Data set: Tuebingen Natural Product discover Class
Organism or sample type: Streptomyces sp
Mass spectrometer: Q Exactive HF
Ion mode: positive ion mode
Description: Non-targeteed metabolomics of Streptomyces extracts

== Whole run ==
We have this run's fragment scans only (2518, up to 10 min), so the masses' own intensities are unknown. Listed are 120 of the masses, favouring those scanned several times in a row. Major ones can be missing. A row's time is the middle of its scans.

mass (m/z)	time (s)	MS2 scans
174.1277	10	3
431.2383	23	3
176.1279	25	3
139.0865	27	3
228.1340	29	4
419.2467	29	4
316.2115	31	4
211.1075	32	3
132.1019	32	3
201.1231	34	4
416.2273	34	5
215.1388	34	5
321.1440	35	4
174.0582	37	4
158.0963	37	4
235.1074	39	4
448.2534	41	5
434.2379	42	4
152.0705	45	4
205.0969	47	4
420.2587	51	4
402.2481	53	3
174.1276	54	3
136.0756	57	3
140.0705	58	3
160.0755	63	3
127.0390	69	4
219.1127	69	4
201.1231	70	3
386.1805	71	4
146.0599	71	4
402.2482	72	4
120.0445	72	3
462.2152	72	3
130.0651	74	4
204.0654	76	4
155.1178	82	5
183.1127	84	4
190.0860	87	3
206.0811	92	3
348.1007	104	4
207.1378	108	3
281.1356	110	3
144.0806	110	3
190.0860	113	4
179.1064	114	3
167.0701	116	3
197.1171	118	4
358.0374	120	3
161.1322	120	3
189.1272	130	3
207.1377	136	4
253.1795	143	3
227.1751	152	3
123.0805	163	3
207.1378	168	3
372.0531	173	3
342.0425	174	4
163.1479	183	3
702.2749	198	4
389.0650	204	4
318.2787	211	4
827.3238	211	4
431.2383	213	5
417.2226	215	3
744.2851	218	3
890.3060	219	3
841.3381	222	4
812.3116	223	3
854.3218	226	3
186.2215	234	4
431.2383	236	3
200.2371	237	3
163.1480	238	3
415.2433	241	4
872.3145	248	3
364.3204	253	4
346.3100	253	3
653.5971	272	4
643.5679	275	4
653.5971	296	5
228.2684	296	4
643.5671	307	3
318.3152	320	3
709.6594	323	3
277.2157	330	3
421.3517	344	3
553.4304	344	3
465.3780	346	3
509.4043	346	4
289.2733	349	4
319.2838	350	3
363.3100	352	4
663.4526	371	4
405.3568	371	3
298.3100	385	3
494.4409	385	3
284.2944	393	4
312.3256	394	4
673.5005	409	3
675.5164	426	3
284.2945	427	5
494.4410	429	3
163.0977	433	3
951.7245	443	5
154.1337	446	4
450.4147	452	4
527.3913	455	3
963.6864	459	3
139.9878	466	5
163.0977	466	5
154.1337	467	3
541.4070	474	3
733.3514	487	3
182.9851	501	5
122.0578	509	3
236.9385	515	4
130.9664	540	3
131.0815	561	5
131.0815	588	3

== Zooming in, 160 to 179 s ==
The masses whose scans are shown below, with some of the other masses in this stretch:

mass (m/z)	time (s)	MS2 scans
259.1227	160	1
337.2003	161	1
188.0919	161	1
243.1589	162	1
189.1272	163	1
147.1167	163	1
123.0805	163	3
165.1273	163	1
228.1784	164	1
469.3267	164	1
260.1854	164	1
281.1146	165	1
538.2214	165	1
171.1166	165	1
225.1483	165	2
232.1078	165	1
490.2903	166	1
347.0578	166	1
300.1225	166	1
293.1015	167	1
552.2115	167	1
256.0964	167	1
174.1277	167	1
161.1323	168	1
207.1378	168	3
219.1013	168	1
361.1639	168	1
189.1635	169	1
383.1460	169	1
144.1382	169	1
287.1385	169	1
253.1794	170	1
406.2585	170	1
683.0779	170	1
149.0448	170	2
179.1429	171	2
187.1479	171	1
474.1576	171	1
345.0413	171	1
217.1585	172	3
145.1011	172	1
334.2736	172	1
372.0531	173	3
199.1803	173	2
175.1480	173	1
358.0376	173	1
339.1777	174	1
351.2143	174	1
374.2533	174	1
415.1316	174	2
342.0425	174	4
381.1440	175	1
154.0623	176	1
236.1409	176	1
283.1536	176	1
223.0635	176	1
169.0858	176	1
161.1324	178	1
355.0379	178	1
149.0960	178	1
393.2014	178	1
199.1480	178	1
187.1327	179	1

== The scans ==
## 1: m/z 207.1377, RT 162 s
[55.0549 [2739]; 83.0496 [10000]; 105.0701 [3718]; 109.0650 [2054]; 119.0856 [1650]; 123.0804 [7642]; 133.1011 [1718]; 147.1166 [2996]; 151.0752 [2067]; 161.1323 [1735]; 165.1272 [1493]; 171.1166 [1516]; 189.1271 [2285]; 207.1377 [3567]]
Ion formula C13H19O2+; adduct and structure open.
Peak assignments: 207.1377 = C13H19O2+ precursor; 189.1271 = C13H17O+ loss of H2O; 171.1166 = C13H15+ loss of 2 H2O; 165.1272 = C11H17O+ loss of C2H2O; 161.1323 = C12H17+ loss of CH2O2; 151.0752 = C9H11O2+ loss of C4H8; 147.1166 = C11H15+ loss of C2H4O2; 133.1011 = C10H13+ loss of C3H6O2; 123.0804 = C8H11O+ loss of C5H8O; 119.0856 = C9H11+ loss of C4H8O2; 109.0650 = C7H9O+ loss of C6H10O; 105.0701 = C8H9+; 83.0496 = C5H7O+; 55.0549 = C4H7+

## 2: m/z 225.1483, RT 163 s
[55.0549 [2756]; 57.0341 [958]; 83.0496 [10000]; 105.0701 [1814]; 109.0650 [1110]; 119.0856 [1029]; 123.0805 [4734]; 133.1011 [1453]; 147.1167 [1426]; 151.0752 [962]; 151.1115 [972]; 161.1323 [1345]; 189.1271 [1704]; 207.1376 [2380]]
Ion formula C13H21O3+; adduct and structure open.
Peak assignments: 207.1376 = C13H19O2+ loss of H2O; 189.1271 = C13H17O+ loss of 2 H2O; 161.1323 = C12H17+ loss of CH2O2 + H2O; 151.1115 = C10H15O+ loss of C3H6O2; 151.0752 = C9H11O2+ loss of C4H10O; 147.1167 = C11H15+ loss of C2H6O3; 133.1011 = C10H13+ loss of C3H8O3; 123.0805 = C8H11O+; 119.0856 = C9H11+; 109.0650 = C7H9O+; 105.0701 = C8H9+; 83.0496 = C5H7O+; 57.0341 = C3H5O+; 55.0549 = C4H7+

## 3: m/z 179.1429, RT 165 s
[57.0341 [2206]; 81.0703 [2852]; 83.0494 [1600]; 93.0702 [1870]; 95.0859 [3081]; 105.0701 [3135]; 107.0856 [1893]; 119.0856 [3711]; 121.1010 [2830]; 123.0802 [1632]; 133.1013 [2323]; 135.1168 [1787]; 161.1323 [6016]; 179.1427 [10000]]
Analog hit: 12-Hydroxy lauric acid | O=C(O)CCCCCCCCCCCO | [M+H-2H2O]+ | delta -2.0157 | -H2. Ion formula C12H19O+. The link is tentative.
Peak assignments: 179.1427 = C12H19O+ precursor; 161.1323 = C12H17+ loss of H2O; 135.1168 = C10H15+ loss of C2H4O; 133.1013 = C10H13+ loss of C2H6O; 123.0802 = C8H11O+ loss of C4H8; 121.1010 = C9H13+ loss of C3H6O; 119.0856 = C9H11+ loss of C3H8O; 107.0856 = C8H11+ loss of C4H8O; 105.0701 = C8H9+ loss of C4H10O; 95.0859 = C7H11+ loss of C5H8O; 93.0702 = C7H9+ loss of C5H10O; 83.0494 = C5H7O+ loss of C7H12; 81.0703 = C6H9+ loss of C6H10O; 57.0341 = C3H5O+

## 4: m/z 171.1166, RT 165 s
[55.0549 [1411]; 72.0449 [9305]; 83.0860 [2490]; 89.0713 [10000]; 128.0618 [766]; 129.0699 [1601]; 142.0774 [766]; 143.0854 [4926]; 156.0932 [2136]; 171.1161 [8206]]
Ion formula C13H15+; adduct and structure open.

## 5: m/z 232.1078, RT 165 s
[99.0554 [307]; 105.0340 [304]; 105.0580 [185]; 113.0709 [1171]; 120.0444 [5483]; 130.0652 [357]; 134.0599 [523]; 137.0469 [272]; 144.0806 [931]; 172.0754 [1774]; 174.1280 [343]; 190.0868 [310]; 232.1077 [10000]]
Ion formula C12H14N3O2+; adduct and structure open.
Peak assignments: 232.1077 = C12H14N3O2+ precursor; 190.0868 = C11H12NO2+ loss of CH2N2; 172.0754 = C11H10NO+ loss of CH4N2O; 144.0806 = C10H10N+ loss of C2H4N2O2; 134.0599 = C8H8NO+ loss of C4H6N2O; 130.0652 = C9H8N+; 120.0444 = C7H6NO+; 113.0709 = C5H9N2O+; 105.0340 = C7H5O+; 99.0554 = C4H7N2O+

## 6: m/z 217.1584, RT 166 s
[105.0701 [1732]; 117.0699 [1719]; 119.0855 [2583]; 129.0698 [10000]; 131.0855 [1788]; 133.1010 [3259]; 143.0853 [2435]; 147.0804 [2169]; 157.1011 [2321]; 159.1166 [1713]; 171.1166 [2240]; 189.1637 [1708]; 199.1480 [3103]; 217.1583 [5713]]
Ion formula C15H21O+; adduct and structure open.
Peak assignments: 217.1583 = C15H21O+ precursor; 199.1480 = C15H19+ loss of H2O; 189.1637 = C14H21+ loss of CO; 171.1166 = C13H15+ loss of C2H6O; 159.1166 = C12H15+ loss of C3H6O; 157.1011 = C12H13+ loss of C3H8O; 147.0804 = C10H11O+ loss of C5H10; 143.0853 = C11H11+ loss of C4H10O; 133.1010 = C10H13+ loss of C5H8O; 131.0855 = C10H11+ loss of C5H10O; 129.0698 = C10H9+ loss of C5H12O; 119.0855 = C9H11+ loss of C6H10O; 117.0699 = C9H9+; 105.0701 = C8H9+

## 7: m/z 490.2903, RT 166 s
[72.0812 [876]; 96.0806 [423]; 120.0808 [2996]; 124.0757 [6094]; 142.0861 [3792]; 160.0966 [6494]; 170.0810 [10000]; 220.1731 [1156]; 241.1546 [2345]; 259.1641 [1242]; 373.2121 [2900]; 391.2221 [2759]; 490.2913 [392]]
Ion C26H40N3O6+, likely [M+H]+ of C26H39N3O6; structure open. Class: Peptidomimetics.
Structure candidates for C26H39N3O6 [M+H]+, most likely first: CC(C)CC(=O)NC(Cc1ccccc1)C(=O)OC(CC(=O)O)C1CCCN1C(=O)C(N)C(C)C (0.31); CCC(C)C(=O)NC(Cc1ccccc1)C(=O)OC(CC(=O)O)C1CCCN1C(=O)C(N)C(C)C (in silico) (0.09); something else (0.60)
Peak assignments: 490.2913 = C26H40N3O6+ precursor; 391.2221 = C21H31N2O5+ loss of C5H9NO; 373.2121 = C21H29N2O4+; 241.1546 = C12H21N2O3+; 170.0810 = C8H12NO3+; 160.0966 = C7H14NO3+; 142.0861 = C7H12NO2+; 124.0757 = C7H10NO+; 120.0808 = C8H10N+; 96.0806 = C6H10N+; 72.0812 = C4H10N+

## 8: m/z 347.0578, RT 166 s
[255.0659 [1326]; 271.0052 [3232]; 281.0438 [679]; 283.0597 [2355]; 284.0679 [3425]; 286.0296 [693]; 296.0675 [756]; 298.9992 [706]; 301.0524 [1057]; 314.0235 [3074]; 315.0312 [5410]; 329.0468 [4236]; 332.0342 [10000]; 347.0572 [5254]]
Precursor loses H2O to 329.0468, CH4O to 315.0312, CH2O2 to 301.0524.

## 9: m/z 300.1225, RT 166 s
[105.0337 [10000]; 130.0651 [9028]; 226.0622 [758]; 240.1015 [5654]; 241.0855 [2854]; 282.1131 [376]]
Ion C17H18NO4+, likely [M+H]+ of C17H17NO4; structure open.
Peak assignments: 241.0855 = C15H13O3+ loss of C2H5NO; 240.1015 = C15H14NO2+ loss of C2H4O2; 130.0651 = C9H8N+; 105.0337 = C7H5O+

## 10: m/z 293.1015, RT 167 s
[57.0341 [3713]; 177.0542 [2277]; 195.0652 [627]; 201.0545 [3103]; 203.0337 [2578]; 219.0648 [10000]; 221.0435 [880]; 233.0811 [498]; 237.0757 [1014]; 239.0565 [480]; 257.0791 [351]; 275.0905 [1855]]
Ion C15H17O6+, likely [M+H]+ of C15H16O6; structure open.
Peak assignments: 237.0757 = C12H13O5+ loss of C3H4O; 233.0811 = C13H13O4+ loss of C2H4O2; 219.0648 = C12H11O4+ loss of C3H6O2; 203.0337 = C11H7O4+ loss of C4H10O2; 201.0545 = C12H9O3+ loss of C3H8O3; 195.0652 = C10H11O4+ loss of C5H6O2; 177.0542 = C10H9O3+; 57.0341 = C3H5O+

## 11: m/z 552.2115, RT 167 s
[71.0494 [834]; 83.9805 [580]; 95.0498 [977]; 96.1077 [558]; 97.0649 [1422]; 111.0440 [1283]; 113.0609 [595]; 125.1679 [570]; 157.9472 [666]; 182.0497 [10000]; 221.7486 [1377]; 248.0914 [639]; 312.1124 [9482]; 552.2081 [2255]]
Fragments with one fitting formula: 111.0440 C6H7O2+, 97.0649 C6H9O+, 71.0494 C4H7O+. Candidate ion formulas, none certain: C23H40NO10P2+, score 0.40; C28H36NNaO7P+, score 0.32.

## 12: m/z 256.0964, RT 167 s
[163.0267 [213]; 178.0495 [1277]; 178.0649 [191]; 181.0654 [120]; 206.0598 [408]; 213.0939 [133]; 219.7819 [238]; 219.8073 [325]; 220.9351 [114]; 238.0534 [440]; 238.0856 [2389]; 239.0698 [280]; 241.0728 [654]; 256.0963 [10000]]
Ion C15H14NO3+, likely [M+H]+ of C15H13NO3; structure open.
Peak assignments: 256.0963 = C15H14NO3+ precursor; 241.0728 = C14H11NO3+•; 239.0698 = C15H11O3+ loss of NH3; 238.0856 = C15H12NO2+ loss of H2O; 206.0598 = C14H8NO+; 181.0654 = C13H9O+ loss of C2H5NO2; 178.0649 = C13H8N+ loss of C2H6O3; 178.0495 = C9H8NO3+ loss of C6H6

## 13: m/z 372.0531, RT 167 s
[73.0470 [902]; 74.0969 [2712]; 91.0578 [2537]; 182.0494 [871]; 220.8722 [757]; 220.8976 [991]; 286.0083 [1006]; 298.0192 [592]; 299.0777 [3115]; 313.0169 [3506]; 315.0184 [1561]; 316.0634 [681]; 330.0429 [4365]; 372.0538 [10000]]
Ion formula probably C18H14NO6S+. A better scan would help confirm this.

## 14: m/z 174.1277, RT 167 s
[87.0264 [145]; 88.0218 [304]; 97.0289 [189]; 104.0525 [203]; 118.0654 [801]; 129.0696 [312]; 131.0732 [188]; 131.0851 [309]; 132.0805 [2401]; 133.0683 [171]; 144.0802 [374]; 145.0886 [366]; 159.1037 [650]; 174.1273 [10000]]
Ion C12H16N+, likely [M+H]+ of C12H15N; structure open.
Peak assignments: 174.1273 = C12H16N+ precursor; 159.1037 = C11H13N+•; 145.0886 = C10H11N+•; 144.0802 = C10H10N+ loss of C2H6; 132.0805 = C9H10N+ loss of C3H6; 131.0851 = C10H11+ loss of C2H5N; 129.0696 = C10H9+ loss of C2H7N; 118.0654 = C8H8N+ loss of C4H8

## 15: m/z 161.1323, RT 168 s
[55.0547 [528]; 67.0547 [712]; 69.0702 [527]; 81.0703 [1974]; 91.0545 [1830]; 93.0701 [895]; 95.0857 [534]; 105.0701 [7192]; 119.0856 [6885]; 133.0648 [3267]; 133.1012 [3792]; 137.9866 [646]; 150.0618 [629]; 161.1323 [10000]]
Ion formula C12H17+; adduct and structure open.
Structure candidates for C12H18O [M+H-H2O]+, most likely first: 1-ethenyl-2-methyl-5-prop-1-en-2-ylcyclohex-2-en-1-ol, C=CC1(O)CC(C(=C)C)CC=C1C (0.06); 3-(6,6-dimethyl-2-bicyclo[3.1.1]hept-2-enyl)prop-2-en-1-ol, CC1(C)C2CC=C(C=CCO)C1C2 (0.04); something else (0.90)
Peak assignments: 161.1323 = C12H17+ precursor; 133.1012 = C10H13+ loss of C2H4; 119.0856 = C9H11+ loss of C3H6; 105.0701 = C8H9+ loss of C4H8; 95.0857 = C7H11+ loss of C5H6; 93.0701 = C7H9+ loss of C5H8; 91.0545 = C7H7+ loss of C5H10; 81.0703 = C6H9+ loss of C6H8; 69.0702 = C5H9+ loss of C7H8; 67.0547 = C5H7+ loss of C7H10; 55.0547 = C4H7+

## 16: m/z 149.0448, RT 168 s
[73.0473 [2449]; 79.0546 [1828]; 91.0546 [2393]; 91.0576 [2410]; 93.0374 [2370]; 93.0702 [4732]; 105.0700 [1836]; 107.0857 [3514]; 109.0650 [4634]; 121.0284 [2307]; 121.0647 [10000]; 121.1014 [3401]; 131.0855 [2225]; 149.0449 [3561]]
Fragments with one fitting formula: 79.0546 C6H7+.

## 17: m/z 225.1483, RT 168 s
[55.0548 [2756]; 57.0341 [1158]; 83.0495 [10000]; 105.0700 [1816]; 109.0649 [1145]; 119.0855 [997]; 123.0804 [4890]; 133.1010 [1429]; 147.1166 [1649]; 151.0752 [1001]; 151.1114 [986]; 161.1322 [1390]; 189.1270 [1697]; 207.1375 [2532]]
Ion formula C13H21O3+; adduct and structure open.
Peak assignments: 207.1375 = C13H19O2+ loss of H2O; 189.1270 = C13H17O+ loss of 2 H2O; 161.1322 = C12H17+ loss of CH2O2 + H2O; 151.1114 = C10H15O+ loss of C3H6O2; 151.0752 = C9H11O2+ loss of C4H10O; 147.1166 = C11H15+ loss of C2H6O3; 133.1010 = C10H13+ loss of C3H8O3; 123.0804 = C8H11O+; 119.0855 = C9H11+; 109.0649 = C7H9O+; 105.0700 = C8H9+; 83.0495 = C5H7O+; 57.0341 = C3H5O+; 55.0548 = C4H7+

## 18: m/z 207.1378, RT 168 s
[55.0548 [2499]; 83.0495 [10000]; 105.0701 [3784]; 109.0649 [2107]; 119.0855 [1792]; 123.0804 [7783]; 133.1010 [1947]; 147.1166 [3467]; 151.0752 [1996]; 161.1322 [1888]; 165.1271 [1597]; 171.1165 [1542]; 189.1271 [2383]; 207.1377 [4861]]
Ion formula C13H19O2+; adduct and structure open.
Peak assignments: 207.1377 = C13H19O2+ precursor; 189.1271 = C13H17O+ loss of H2O; 171.1165 = C13H15+ loss of 2 H2O; 165.1271 = C11H17O+ loss of C2H2O; 161.1322 = C12H17+ loss of CH2O2; 151.0752 = C9H11O2+ loss of C4H8; 147.1166 = C11H15+ loss of C2H4O2; 133.1010 = C10H13+ loss of C3H6O2; 123.0804 = C8H11O+ loss of C5H8O; 119.0855 = C9H11+ loss of C4H8O2; 109.0649 = C7H9O+ loss of C6H10O; 105.0701 = C8H9+; 83.0495 = C5H7O+; 55.0548 = C4H7+

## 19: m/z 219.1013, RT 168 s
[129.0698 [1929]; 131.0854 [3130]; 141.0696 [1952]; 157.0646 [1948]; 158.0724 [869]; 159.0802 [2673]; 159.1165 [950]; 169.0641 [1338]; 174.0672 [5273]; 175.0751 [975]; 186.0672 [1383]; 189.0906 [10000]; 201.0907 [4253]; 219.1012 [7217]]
Ion formula C13H15O3+; adduct and structure open.
Peak assignments: 219.1012 = C13H15O3+ precursor; 201.0907 = C13H13O2+ loss of H2O; 189.0906 = C12H13O2+ loss of CH2O; 186.0672 = C12H10O2+•; 175.0751 = C11H11O2+ loss of C2H4O; 174.0672 = C11H10O2+•; 169.0641 = C12H9O+; 159.0802 = C11H11O+ loss of C2H4O2; 157.0646 = C11H9O+ loss of C2H6O2; 141.0696 = C11H9+ loss of C2H6O3; 131.0854 = C10H11+ loss of C3H4O3; 129.0698 = C10H9+ loss of C3H6O3

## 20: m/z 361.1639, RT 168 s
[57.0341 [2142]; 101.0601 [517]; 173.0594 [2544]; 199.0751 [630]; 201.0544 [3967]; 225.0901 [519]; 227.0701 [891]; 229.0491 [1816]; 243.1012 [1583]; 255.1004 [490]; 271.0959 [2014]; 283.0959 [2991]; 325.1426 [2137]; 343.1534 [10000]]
Ion C20H25O6+, likely [M+H]+ of C20H24O6; structure open.
Peak assignments: 283.0959 = C17H15O4+; 271.0959 = C16H15O4+ loss of C4H10O2; 243.1012 = C15H15O3+; 229.0491 = C13H9O4+; 227.0701 = C14H11O3+; 201.0544 = C12H9O3+; 199.0751 = C13H11O2+; 173.0594 = C11H9O2+; 101.0601 = C5H9O2+; 57.0341 = C3H5O+

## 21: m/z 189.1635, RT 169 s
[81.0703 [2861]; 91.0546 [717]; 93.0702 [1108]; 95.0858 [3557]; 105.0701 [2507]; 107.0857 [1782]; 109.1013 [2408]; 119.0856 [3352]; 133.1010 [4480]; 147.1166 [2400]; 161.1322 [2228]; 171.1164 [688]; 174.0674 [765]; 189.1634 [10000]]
Ion formula C14H21+; adduct and structure open.
Peak assignments: 189.1634 = C14H21+ precursor; 161.1322 = C12H17+ loss of C2H4; 147.1166 = C11H15+ loss of C3H6; 133.1010 = C10H13+ loss of C4H8; 119.0856 = C9H11+ loss of C5H10; 109.1013 = C8H13+ loss of C6H8; 107.0857 = C8H11+ loss of C6H10; 105.0701 = C8H9+ loss of C6H12; 95.0858 = C7H11+ loss of C7H10; 93.0702 = C7H9+ loss of C7H12; 91.0546 = C7H7+ loss of C7H14; 81.0703 = C6H9+

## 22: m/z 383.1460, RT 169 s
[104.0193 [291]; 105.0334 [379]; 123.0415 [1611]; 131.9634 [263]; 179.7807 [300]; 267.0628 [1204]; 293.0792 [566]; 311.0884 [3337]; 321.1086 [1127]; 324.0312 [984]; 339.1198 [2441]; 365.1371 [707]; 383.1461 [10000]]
Elutes with scan 20, and the two masses fit one molecule, C20H24O6, as [M+H]+ there and [M+Na]+ here. The ion is then C20H24NaO6+.
Peak assignments: 383.1461 = C20H24NaO6+ precursor; 365.1371 = C20H22NaO5+ loss of H2O; 339.1198 = C18H20NaO5+ loss of C2H4O; 311.0884 = C16H16NaO5+ loss of C4H8O; 293.0792 = C16H14NaO4+ loss of C4H10O2; 267.0628 = C14H12NaO4+; 123.0415 = C5H8NaO2+; 105.0334 = C7H5O+

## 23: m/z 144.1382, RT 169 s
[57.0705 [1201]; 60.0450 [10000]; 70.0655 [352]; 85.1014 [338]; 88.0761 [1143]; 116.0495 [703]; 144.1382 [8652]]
Ion C8H18NO+, likely [M+H]+ of C8H17NO; structure open. Class: Carboxylic acids and derivatives.
Peak assignments: 144.1382 = C8H18NO+ precursor; 88.0761 = C4H10NO+ loss of C4H8; 60.0450 = C2H6NO+ loss of C6H12; 57.0705 = C4H9+ loss of C4H9NO

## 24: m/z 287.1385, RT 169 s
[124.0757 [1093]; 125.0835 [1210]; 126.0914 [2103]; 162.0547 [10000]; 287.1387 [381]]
Ion formula C16H19N2O3+; adduct and structure open.
Peak assignments: 287.1387 = C16H19N2O3+ precursor; 162.0547 = C9H8NO2+; 126.0914 = C7H12NO+; 124.0757 = C7H10NO+

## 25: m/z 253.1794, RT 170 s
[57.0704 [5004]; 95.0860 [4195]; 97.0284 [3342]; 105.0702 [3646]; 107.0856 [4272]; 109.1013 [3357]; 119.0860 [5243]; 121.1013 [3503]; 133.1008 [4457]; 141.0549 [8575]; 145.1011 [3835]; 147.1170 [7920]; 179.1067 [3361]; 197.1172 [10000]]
Ion formula C15H25O3+; adduct and structure open.
Peak assignments: 197.1172 = C11H17O3+ loss of C4H8; 179.1067 = C11H15O2+ loss of C4H10O; 147.1170 = C11H15+; 141.0549 = C7H9O3+; 133.1008 = C10H13+; 121.1013 = C9H13+; 119.0860 = C9H11+; 109.1013 = C8H13+; 107.0856 = C8H11+; 105.0702 = C8H9+; 97.0284 = C5H5O2+; 95.0860 = C7H11+; 57.0704 = C4H9+

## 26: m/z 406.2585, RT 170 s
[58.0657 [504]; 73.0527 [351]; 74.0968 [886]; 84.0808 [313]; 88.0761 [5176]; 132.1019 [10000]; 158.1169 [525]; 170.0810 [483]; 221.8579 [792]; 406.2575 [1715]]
Candidate ion formulas, none certain: C23H36NO5+, score 0.80. Assuming C23H36NO5+: assigned product ions: 170.0810 C8H12NO3+, 158.1169 C8H16NO2+, 132.1019 C6H14NO2+, 88.0761 C4H10NO+, 74.0968 C4H12N+, 58.0657 C3H8N+.

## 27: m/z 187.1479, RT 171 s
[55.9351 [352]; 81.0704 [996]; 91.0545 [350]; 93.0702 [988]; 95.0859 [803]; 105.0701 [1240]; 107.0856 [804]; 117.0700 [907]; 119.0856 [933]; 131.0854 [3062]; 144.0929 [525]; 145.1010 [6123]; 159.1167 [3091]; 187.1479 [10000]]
Ion formula C14H19+; adduct and structure open.
Peak assignments: 187.1479 = C14H19+ precursor; 159.1167 = C12H15+ loss of C2H4; 145.1010 = C11H13+ loss of C3H6; 131.0854 = C10H11+ loss of C4H8; 119.0856 = C9H11+ loss of C5H8; 117.0700 = C9H9+ loss of C5H10; 107.0856 = C8H11+ loss of C6H8; 105.0701 = C8H9+ loss of C6H10; 95.0859 = C7H11+ loss of C7H8; 93.0702 = C7H9+ loss of C7H10; 91.0545 = C7H7+ loss of C7H12; 81.0704 = C6H9+

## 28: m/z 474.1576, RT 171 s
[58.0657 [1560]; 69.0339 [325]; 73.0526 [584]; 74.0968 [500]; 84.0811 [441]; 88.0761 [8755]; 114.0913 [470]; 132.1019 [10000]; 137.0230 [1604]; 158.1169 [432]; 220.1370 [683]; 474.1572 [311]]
Fragments with one fitting formula: 132.1019 C6H14NO2+, 88.0761 C4H10NO+, 74.0968 C4H12N+. Candidate ion formulas, none certain: C24H28NO7S+, score 0.49.

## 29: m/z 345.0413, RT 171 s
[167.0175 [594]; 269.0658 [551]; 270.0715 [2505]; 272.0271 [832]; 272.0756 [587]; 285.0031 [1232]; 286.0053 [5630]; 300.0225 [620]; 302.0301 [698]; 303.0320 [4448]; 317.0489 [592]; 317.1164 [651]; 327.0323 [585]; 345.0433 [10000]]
Precursor loses H2O to 327.0323, C2H2O to 303.0320.

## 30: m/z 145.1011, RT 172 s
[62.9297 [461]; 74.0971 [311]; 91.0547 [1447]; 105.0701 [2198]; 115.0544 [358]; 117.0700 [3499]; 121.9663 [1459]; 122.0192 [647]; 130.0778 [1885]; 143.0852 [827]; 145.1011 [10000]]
Ion formula C11H13+; adduct and structure open.
Peak assignments: 145.1011 = C11H13+ precursor; 130.0778 = C10H10+•; 117.0700 = C9H9+ loss of C2H4; 115.0544 = C9H7+ loss of C2H6; 105.0701 = C8H9+ loss of C3H4; 91.0547 = C7H7+ loss of C4H6

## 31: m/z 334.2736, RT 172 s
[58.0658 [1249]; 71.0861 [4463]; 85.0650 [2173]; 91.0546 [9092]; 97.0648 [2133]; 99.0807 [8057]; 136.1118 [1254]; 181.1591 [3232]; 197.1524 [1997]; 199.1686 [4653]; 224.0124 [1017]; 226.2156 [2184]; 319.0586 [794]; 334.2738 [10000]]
Ion formula C21H36NO2+; adduct and structure open.
Peak assignments: 334.2738 = C21H36NO2+ precursor; 199.1686 = C12H23O2+; 181.1591 = C12H21O+; 136.1118 = C9H14N+; 99.0807 = C6H11O+; 97.0648 = C6H9O+; 91.0546 = C7H7+; 85.0650 = C5H9O+; 71.0861 = C5H11+; 58.0658 = C3H8N+

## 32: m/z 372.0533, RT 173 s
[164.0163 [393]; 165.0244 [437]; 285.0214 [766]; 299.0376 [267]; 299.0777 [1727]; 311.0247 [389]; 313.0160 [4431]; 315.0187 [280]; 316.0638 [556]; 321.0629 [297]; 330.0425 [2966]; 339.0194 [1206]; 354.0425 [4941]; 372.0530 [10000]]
Ion C18H14NO6S+, likely [M+H]+ of C18H13NO6S; structure open.
Peak assignments: 372.0530 = C18H14NO6S+ precursor; 354.0425 = C18H12NO5S+ loss of H2O; 339.0194 = C17H9NO5S+•; 330.0425 = C16H12NO5S+ loss of C2H2O; 316.0638 = C16H14NO4S+ loss of C2O2; 313.0160 = C16H9O5S+ loss of C2H5NO; 299.0376 = C16H11O4S+ loss of C2H3NO2; 285.0214 = C15H9O4S+ loss of C3H5NO2; 164.0163 = C8H6NOS+

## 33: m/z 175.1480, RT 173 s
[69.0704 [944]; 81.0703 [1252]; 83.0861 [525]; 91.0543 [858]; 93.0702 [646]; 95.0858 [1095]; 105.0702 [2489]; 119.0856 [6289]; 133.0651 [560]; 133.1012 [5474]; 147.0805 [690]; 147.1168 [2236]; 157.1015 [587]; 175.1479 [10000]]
Ion formula C13H19+; adduct and structure open.
Structure candidates for C13H20O [M+H-H2O]+, most likely first: 2,5,5-trimethyl-1,3,6,7-tetrahydronaphthalen-2-ol, CC1(O)CC=C2C(=CCCC2(C)C)C1 (0.12); CC1=CC2=CC(O)CC(C)(C)C2CC1 (in silico) (0.03); something else (0.85)
Peak assignments: 175.1479 = C13H19+ precursor; 147.1168 = C11H15+ loss of C2H4; 133.1012 = C10H13+ loss of C3H6; 119.0856 = C9H11+ loss of C4H8; 105.0702 = C8H9+ loss of C5H10; 95.0858 = C7H11+ loss of C6H8; 93.0702 = C7H9+ loss of C6H10; 91.0543 = C7H7+ loss of C6H12; 83.0861 = C6H11+ loss of C7H8; 81.0703 = C6H9+ loss of C7H10; 69.0704 = C5H9+

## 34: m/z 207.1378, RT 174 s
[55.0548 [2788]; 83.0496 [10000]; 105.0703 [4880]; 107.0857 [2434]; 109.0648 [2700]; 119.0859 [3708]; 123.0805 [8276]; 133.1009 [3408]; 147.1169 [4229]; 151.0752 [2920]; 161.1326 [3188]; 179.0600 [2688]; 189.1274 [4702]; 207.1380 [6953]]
Ion formula C13H19O2+; adduct and structure open.
Peak assignments: 207.1380 = C13H19O2+ precursor; 189.1274 = C13H17O+ loss of H2O; 161.1326 = C12H17+ loss of CH2O2; 151.0752 = C9H11O2+ loss of C4H8; 147.1169 = C11H15+ loss of C2H4O2; 133.1009 = C10H13+ loss of C3H6O2; 123.0805 = C8H11O+ loss of C5H8O; 119.0859 = C9H11+ loss of C4H8O2; 109.0648 = C7H9O+ loss of C6H10O; 107.0857 = C8H11+; 105.0703 = C8H9+; 83.0496 = C5H7O+; 55.0548 = C4H7+

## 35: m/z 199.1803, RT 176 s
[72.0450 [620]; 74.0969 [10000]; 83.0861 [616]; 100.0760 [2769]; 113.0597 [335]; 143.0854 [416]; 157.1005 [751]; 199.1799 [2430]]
Ion C11H23N2O+, likely [M+H]+ of C11H22N2O; structure open. Class: Organic carbonic acids and derivatives.
Structure candidates for C11H22N2O [M+H]+, most likely first: 3-cyclohexyl-1,1-diethylurea, CCN(CC)C(=O)NC1CCCCC1 (0.20); something else (0.80)
Peak assignments: 199.1799 = C11H23N2O+ precursor; 100.0760 = C5H10NO+ loss of C6H13N; 83.0861 = C6H11+; 74.0969 = C4H12N+; 72.0450 = C3H6NO+

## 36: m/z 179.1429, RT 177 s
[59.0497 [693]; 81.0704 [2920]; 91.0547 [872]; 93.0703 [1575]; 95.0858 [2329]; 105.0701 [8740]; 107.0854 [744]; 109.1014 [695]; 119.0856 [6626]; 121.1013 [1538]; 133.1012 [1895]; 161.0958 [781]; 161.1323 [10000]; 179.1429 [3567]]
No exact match. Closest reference: 12-Hydroxy lauric acid, O=C(O)CCCCCCCCCCCO ([M+H-2H2O]+ 181.1587), shifted by -2.0157 (-H2). That gives C12H19O+. The scaffold is a hypothesis.
Peak assignments: 179.1429 = C12H19O+ precursor; 161.1323 = C12H17+ loss of H2O; 133.1012 = C10H13+ loss of C2H6O; 121.1013 = C9H13+ loss of C3H6O; 119.0856 = C9H11+ loss of C3H8O; 109.1014 = C8H13+ loss of C4H6O; 107.0854 = C8H11+ loss of C4H8O; 105.0701 = C8H9+ loss of C4H10O; 95.0858 = C7H11+ loss of C5H8O; 93.0703 = C7H9+ loss of C5H10O; 91.0547 = C7H7+ loss of C5H12O; 81.0704 = C6H9+ loss of C6H10O; 59.0497 = C3H7O+

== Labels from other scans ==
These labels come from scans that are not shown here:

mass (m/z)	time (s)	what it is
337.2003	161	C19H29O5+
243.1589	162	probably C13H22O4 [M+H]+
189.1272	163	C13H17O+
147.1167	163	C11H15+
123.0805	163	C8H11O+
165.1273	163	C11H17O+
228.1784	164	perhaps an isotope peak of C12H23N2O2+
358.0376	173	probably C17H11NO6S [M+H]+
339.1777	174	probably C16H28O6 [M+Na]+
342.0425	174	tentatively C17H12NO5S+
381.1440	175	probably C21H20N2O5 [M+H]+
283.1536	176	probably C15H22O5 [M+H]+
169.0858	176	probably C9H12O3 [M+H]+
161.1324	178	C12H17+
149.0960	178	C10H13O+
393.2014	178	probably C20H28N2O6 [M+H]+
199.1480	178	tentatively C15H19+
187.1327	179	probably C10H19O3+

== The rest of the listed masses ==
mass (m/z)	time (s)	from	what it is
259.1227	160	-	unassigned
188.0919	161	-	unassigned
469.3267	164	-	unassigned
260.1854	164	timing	probably [M+NH4]+ of the molecule that gives 243.1589 (C13H22O4)
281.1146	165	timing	probably [M+K]+ of the molecule that gives 243.1589 (C13H22O4)
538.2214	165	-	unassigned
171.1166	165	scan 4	probably C13H15+
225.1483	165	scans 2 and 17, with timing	probably [M+H-H2O]+ of the molecule that gives 243.1589 (C13H22O4)
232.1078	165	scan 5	C12H14N3O2+
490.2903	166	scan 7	probably C26H39N3O6 [M+H]+
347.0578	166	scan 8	unassigned
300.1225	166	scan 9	probably C17H17NO4 [M+H]+
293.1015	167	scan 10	probably C15H16O6 [M+H]+
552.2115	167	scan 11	unassigned
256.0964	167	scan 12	probably C15H13NO3 [M+H]+
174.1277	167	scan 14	probably C12H15N [M+H]+
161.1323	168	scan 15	C12H17+
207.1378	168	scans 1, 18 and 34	C13H19O2+
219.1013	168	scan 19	C13H15O3+
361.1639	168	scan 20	probably C20H24O6 [M+H]+
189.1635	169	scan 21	C14H21+
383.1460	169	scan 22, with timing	probably [M+Na]+ of the molecule that gives 361.1639 (C20H24O6)
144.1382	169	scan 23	probably C8H17NO [M+H]+
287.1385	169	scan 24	C16H19N2O3+
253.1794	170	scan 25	C15H25O3+
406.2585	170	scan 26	unassigned
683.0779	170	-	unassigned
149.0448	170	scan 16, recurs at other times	unassigned (perhaps background, or a peak's tail)
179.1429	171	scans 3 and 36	C12H19O+
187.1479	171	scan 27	C14H19+
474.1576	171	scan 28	unassigned
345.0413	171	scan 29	unassigned
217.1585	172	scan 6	C15H21O+
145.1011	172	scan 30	C11H13+
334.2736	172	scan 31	C21H36NO2+
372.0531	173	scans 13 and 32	probably C18H13NO6S [M+H]+
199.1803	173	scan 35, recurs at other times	probably C11H22N2O [M+H]+ (perhaps background, or a peak's tail)
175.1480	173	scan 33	C13H19+
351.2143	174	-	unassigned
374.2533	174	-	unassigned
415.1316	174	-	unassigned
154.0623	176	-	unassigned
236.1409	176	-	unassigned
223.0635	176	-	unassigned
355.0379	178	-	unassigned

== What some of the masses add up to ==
- At 162 s, 4 masses probably come from one molecule, C13H22O4: 243.1589 [M+H]+, 260.1854 [M+NH4]+, 281.1146 [M+K]+ and 225.1483 [M+H-H2O]+.
- At 168 s, 2 masses probably come from one molecule, C20H24O6: 361.1639 [M+H]+ and 383.1460 [M+Na]+.